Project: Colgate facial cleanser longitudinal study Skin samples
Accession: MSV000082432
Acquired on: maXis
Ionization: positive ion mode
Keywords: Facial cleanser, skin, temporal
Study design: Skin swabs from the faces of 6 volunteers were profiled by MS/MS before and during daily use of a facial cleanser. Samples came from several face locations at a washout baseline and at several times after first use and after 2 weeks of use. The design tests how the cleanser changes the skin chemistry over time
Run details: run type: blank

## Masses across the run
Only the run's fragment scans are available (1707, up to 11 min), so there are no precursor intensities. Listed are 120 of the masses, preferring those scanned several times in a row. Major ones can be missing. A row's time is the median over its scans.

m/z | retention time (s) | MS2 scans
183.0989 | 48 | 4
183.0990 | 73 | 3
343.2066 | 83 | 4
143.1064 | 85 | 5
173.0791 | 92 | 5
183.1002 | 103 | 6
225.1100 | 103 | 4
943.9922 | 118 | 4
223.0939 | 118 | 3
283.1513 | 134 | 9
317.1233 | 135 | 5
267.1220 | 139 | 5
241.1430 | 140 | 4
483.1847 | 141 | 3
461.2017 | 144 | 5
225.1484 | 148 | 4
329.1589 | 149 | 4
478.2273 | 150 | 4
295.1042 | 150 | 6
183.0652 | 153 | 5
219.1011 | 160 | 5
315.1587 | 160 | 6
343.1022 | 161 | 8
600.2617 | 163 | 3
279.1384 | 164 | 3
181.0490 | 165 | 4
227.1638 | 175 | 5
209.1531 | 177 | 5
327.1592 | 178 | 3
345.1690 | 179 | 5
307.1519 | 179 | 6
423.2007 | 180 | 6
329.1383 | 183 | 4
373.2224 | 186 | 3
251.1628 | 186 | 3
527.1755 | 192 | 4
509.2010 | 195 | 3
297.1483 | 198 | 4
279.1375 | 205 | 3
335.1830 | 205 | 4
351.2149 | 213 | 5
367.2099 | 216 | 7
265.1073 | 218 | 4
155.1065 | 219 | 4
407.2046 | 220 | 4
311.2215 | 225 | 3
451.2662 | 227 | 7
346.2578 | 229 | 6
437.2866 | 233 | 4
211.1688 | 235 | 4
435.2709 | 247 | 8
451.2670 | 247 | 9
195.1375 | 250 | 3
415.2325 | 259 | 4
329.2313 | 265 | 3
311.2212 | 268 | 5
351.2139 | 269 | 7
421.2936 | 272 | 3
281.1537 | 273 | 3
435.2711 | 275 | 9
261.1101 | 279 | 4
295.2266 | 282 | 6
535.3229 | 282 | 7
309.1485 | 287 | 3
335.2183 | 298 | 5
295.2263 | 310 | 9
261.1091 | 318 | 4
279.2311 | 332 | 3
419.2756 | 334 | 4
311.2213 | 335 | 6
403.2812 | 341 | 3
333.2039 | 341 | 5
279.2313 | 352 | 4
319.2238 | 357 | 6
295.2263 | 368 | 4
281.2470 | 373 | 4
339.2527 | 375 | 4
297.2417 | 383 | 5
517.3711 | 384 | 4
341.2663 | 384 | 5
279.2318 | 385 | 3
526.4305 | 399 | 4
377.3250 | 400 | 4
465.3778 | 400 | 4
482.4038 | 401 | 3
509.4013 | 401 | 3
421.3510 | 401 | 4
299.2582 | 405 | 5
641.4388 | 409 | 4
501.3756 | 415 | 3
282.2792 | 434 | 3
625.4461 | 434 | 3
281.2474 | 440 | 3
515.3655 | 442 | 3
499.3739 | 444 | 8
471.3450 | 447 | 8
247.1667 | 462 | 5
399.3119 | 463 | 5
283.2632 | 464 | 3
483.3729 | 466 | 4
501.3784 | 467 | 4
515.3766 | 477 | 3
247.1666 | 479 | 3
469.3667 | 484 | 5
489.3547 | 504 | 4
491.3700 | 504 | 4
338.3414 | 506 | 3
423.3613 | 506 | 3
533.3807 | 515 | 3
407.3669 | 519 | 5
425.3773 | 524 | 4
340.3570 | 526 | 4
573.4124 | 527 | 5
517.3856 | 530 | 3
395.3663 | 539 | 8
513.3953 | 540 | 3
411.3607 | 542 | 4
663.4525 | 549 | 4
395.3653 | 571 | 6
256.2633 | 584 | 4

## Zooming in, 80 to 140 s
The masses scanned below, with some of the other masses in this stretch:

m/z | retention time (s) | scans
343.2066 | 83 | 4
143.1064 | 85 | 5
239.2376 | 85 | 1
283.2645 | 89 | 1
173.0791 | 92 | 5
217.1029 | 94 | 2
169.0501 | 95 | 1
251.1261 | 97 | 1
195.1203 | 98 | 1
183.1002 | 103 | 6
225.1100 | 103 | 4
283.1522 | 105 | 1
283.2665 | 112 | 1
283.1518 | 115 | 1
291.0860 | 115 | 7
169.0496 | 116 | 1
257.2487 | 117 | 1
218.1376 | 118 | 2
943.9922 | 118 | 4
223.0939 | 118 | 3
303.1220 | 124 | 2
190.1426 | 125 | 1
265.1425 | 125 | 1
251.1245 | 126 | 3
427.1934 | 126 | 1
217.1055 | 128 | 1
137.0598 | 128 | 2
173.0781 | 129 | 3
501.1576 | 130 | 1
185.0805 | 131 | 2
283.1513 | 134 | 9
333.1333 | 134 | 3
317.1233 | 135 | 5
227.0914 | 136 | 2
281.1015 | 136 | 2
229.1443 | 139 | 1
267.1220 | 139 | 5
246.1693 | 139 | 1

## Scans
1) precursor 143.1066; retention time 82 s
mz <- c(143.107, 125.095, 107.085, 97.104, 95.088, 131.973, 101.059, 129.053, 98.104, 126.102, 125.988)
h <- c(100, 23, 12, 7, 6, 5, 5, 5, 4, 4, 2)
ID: Ion C8H15O2+, likely [M+H]+ of C8H14O2; structure open.
Chance of each structure for C8H14O2 [M+H]+: CCCC1CCCC(=O)O1 0.39 | 4-butyl-3-methyloxetan-2-one, CCCCC1OC(=O)C1C 0.05 | 5,7-dimethyloxepan-2-one, CC1CCC(=O)OC(C)C1 0.04 | gamma-Octanolactone, CCCCC1CCC(=O)O1 0.04 | not listed 0.48
Peaks: 101.059 C5H9O2+ loss of C3H6 | 107.085 C8H11+ loss of 2 H2O | 125.095 C8H13O+ loss of H2O | 143.107 precursor

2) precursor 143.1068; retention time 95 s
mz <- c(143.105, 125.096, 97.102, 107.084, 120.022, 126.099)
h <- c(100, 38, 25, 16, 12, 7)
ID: Ion C8H15O2+, likely [M+H]+ of C8H14O2; structure open.
Chance of each structure for C8H14O2 [M+H]+: CCCC1CCCC(=O)O1 0.25 | gamma-Octanolactone, CCCCC1CCC(=O)O1 0.06 | 5-ethyl-3,5-dimethyloxolan-2-one, CCC1(C)CC(C)C(=O)O1 0.05 | not listed 0.64
Peaks: 97.102 C7H13+ loss of CH2O2 | 125.096 C8H13O+ loss of H2O | 143.105 precursor

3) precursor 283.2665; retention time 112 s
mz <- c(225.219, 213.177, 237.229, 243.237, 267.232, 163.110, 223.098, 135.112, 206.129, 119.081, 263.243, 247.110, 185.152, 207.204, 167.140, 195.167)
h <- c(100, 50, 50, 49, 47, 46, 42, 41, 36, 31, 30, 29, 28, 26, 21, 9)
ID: Formula: undetermined. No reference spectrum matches.

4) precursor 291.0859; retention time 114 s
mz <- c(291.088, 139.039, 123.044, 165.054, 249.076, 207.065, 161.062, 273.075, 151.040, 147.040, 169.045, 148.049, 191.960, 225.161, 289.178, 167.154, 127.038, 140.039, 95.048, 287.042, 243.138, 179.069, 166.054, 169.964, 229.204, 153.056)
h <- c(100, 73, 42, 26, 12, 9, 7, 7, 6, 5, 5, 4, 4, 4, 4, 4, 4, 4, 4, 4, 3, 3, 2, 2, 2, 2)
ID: Neutral formula C15H14O6 ([M+H]+); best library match epicatechin, SMILES Oc1cc(O)c2c(c1)OC(c1ccc(O)c(O)c1)C(O)C2. Ambiguous: 3`,4,4`,5,7-Pentahydroxyflavan (Oc1cc(O)c2c(c1)OC(c1ccc(O)c(O)c1)CC2O) fits too.
Peaks: 95.048 C6H7O+ | 123.044 C7H7O2+ | 127.038 C6H7O3+ | 139.039 C7H7O3+ | 151.040 C8H7O3+ | 153.056 C8H9O3+ | 165.054 C9H9O3+ | 179.069 C10H11O3+ | 207.065 C11H11O4+ loss of C4H4O2 | 249.076 C13H13O5+ loss of C2H2O | 273.075 C15H13O5+ loss of H2O | 291.088 precursor

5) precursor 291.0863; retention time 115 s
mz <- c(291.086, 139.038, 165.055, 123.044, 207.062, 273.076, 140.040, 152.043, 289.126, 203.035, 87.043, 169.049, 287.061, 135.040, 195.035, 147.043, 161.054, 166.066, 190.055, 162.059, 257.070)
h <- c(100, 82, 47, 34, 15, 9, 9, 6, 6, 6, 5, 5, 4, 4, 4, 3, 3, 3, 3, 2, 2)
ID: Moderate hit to epicatechin, Oc1cc(O)c2c(c1)OC(c1ccc(O)c(O)c1)C(O)C2; C15H14O6 as [M+H]+. The formula is firmer than the structure. The isomer 3`,4,4`,5,7-Pentahydroxyflavan (Oc1cc(O)c2c(c1)OC(c1ccc(O)c(O)c1)CC2O) fits about as well.
Peaks: 123.044 C7H7O2+ | 139.038 C7H7O3+ | 147.043 C9H7O2+ | 165.055 C9H9O3+ | 169.049 C8H9O4+ | 273.076 C15H13O5+ loss of H2O | 291.086 precursor

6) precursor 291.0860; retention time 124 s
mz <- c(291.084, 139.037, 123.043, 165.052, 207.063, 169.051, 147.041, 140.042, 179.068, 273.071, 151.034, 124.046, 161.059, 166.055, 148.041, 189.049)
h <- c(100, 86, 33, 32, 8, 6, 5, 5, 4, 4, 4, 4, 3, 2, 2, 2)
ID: Ion formula C15H15O6+; adduct and structure open. This scan alone may not settle the call.
Peaks: 123.043 C7H7O2+ | 139.037 C7H7O3+ | 291.084 precursor

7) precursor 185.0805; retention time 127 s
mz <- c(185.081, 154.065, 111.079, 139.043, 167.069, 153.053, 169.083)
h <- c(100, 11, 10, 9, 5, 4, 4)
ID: Ion C9H13O4+, likely [M+H]+ of C9H12O4; structure open.

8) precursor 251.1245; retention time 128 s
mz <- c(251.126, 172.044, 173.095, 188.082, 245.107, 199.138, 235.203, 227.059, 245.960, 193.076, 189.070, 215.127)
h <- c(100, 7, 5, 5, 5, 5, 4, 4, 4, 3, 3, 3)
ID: Ion formula probably C12H20NaO4+. This scan alone may not settle the call.

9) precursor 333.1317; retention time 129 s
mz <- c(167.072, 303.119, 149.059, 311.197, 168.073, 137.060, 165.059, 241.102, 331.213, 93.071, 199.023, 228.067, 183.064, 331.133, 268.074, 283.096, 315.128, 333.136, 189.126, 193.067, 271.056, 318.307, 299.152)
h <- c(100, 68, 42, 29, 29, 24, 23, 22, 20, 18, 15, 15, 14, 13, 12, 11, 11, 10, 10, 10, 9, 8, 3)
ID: Ion formula probably C18H21O6+. This scan alone may not settle the call. Much of the strong signal is not assigned to this ion.

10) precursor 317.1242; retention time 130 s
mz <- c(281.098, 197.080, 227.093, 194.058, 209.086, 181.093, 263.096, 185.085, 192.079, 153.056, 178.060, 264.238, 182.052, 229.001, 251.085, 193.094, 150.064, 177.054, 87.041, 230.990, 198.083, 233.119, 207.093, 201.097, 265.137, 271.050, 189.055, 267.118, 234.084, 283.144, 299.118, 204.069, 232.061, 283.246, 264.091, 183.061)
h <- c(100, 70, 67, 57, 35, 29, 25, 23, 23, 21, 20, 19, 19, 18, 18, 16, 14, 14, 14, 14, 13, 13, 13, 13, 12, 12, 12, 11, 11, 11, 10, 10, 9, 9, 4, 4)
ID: Ion formula probably C14H21O8+. This scan alone may not settle the call. Much of the strong signal is not assigned to this ion.

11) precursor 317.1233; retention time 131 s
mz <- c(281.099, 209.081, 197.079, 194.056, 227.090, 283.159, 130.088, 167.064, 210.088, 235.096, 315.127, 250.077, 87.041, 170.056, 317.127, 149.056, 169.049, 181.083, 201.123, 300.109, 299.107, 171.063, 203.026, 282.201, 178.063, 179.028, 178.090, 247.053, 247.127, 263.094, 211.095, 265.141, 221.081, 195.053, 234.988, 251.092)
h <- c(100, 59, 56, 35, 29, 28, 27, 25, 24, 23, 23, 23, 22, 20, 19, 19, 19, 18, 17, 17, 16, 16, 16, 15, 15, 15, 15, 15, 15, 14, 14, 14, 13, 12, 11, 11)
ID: Ion formula probably C14H21O8+. Possibly formed in the source.
Peaks: 169.049 C8H9O4+ | 197.079 C10H13O4+ | 209.081 C11H13O4+ | 211.095 C11H15O4+ | 221.081 C12H13O4+ | 227.090 C11H15O5+ loss of C3H6O3 | 235.096 C13H15O4+ | 251.092 C13H15O5+ | 281.099 C14H17O6+ loss of 2 H2O

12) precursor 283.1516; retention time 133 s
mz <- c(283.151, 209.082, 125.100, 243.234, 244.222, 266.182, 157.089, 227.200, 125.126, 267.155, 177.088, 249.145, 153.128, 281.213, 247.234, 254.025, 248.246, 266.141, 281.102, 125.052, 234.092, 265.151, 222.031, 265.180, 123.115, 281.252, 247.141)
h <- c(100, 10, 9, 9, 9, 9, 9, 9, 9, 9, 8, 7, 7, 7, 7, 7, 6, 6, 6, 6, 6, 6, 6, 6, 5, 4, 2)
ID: Ion formula C15H23O5+; adduct and structure open. This scan alone may not settle the call.

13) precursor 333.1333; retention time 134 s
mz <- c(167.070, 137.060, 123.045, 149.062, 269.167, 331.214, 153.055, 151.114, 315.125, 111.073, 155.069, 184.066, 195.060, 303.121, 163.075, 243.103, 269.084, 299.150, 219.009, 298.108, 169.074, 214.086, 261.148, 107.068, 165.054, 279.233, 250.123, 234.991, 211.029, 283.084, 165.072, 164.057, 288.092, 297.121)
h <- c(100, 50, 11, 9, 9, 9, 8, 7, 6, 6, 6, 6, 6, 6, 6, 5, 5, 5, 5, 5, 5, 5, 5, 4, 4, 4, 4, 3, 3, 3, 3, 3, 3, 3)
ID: Ion formula C18H21O6+; adduct and structure open.
Peaks: 123.045 C7H7O2+ | 137.060 C8H9O2+ | 153.055 C8H9O3+ | 155.069 C8H11O3+ | 163.075 C10H11O2+ | 167.070 C9H11O3+ | 261.148 C16H21O3+ loss of C2O3 | 303.121 C17H19O5+ loss of CH2O

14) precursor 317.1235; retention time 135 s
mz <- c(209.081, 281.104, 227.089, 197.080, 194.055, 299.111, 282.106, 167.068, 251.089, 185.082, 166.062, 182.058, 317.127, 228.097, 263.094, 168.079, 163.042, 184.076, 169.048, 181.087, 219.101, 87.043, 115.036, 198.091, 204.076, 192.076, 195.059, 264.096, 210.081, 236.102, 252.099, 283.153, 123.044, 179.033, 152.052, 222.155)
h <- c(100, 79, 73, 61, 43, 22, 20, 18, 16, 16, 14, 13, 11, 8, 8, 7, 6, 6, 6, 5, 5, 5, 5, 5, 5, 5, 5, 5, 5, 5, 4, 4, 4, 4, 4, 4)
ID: Ion formula C14H21O8+; adduct and structure open. Possibly formed in the source.
Peaks: 87.043 C4H7O2+ | 123.044 C7H7O2+ | 169.048 C8H9O4+ | 185.082 C9H13O4+ | 197.080 C10H13O4+ | 209.081 C11H13O4+ | 219.101 C13H15O3+ | 251.089 C13H15O5+ | 281.104 C14H17O6+ loss of 2 H2O | 299.111 C14H19O7+ loss of H2O

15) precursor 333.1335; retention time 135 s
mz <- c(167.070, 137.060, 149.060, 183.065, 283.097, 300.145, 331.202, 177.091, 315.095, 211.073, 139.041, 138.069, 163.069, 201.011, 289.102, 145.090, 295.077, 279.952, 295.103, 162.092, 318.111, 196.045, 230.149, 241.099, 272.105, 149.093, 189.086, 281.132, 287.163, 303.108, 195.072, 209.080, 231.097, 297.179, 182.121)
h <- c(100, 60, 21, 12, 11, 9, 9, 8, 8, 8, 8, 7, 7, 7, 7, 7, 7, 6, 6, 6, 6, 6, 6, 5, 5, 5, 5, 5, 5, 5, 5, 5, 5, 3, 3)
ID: Ion formula C18H21O6+; adduct and structure open.
Peaks: 137.060 C8H9O2+ | 149.060 C9H9O2+ | 167.070 C9H11O3+ | 177.091 C11H13O2+ | 183.065 C9H11O4+ | 209.080 C11H13O4+ | 283.097 C17H15O4+

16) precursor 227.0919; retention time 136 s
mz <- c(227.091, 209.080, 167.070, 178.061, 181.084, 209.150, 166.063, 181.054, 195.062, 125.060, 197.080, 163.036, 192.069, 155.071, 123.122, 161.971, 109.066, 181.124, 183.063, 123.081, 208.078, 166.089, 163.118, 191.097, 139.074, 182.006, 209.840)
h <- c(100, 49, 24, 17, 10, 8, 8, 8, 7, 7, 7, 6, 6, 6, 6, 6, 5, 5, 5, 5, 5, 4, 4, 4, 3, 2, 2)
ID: Ion formula probably C11H15O5+. Possibly formed in the source.
Peaks: 109.066 C7H9O+ | 123.081 C8H11O+ | 125.060 C7H9O2+ | 139.074 C8H11O2+ loss of C3H4O3 | 155.071 C8H11O3+ loss of C3H4O2 | 167.070 C9H11O3+ loss of C2H4O2 | 197.080 C10H13O4+ loss of CH2O | 209.080 C11H13O4+ loss of H2O | 227.091 precursor

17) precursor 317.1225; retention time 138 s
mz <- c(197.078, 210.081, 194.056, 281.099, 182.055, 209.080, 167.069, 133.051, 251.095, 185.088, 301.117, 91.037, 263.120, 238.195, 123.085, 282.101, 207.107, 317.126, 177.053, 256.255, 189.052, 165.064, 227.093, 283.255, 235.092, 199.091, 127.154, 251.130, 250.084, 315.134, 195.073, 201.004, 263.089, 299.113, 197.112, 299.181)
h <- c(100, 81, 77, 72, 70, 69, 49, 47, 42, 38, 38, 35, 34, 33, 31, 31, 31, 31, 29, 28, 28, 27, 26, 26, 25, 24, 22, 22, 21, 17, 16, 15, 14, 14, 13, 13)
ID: Ion formula probably C14H21O8+. Much of the strong signal is not assigned to this ion.

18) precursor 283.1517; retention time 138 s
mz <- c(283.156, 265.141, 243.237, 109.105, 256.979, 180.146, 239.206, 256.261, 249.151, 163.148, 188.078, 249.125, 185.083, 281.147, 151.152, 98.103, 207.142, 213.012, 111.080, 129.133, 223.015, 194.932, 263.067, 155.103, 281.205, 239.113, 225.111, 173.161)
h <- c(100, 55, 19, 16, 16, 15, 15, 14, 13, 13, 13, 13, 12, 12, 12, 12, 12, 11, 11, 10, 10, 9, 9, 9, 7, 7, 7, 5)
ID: Ion formula C15H23O5+; adduct and structure open. This scan alone may not settle the call.

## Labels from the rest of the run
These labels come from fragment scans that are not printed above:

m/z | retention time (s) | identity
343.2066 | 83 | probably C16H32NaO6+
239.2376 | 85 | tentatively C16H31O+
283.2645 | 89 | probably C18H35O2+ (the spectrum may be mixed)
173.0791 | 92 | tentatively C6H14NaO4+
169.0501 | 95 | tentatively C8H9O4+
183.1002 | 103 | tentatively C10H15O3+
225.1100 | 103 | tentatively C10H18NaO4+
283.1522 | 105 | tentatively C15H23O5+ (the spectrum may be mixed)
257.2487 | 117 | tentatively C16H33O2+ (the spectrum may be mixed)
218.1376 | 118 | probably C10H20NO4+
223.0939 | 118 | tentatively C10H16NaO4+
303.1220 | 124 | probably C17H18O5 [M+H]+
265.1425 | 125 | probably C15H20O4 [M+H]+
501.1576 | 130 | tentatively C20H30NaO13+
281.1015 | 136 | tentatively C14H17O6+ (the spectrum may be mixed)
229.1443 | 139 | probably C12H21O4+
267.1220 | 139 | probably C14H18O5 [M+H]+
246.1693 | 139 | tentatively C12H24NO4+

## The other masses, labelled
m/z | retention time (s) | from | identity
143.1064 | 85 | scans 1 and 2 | probably C8H14O2 [M+H]+
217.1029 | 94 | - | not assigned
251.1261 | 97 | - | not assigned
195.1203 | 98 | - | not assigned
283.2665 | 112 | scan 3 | not assigned
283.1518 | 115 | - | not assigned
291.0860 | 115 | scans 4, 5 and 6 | putatively epicatechin or an isomer, C15H14O6 [M+H]+
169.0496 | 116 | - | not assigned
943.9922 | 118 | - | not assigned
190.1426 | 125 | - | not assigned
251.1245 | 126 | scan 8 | tentatively C12H20NaO4+
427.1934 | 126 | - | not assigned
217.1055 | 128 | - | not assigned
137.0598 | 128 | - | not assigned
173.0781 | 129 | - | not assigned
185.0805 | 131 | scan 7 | probably C9H12O4 [M+H]+
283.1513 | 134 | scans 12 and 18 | probably C15H23O5+
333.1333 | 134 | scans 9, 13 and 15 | tentatively C18H21O6+ (the spectrum may be mixed)
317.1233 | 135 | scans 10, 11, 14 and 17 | tentatively C14H21O8+ (the spectrum may be mixed)
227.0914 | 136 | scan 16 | tentatively C11H15O5+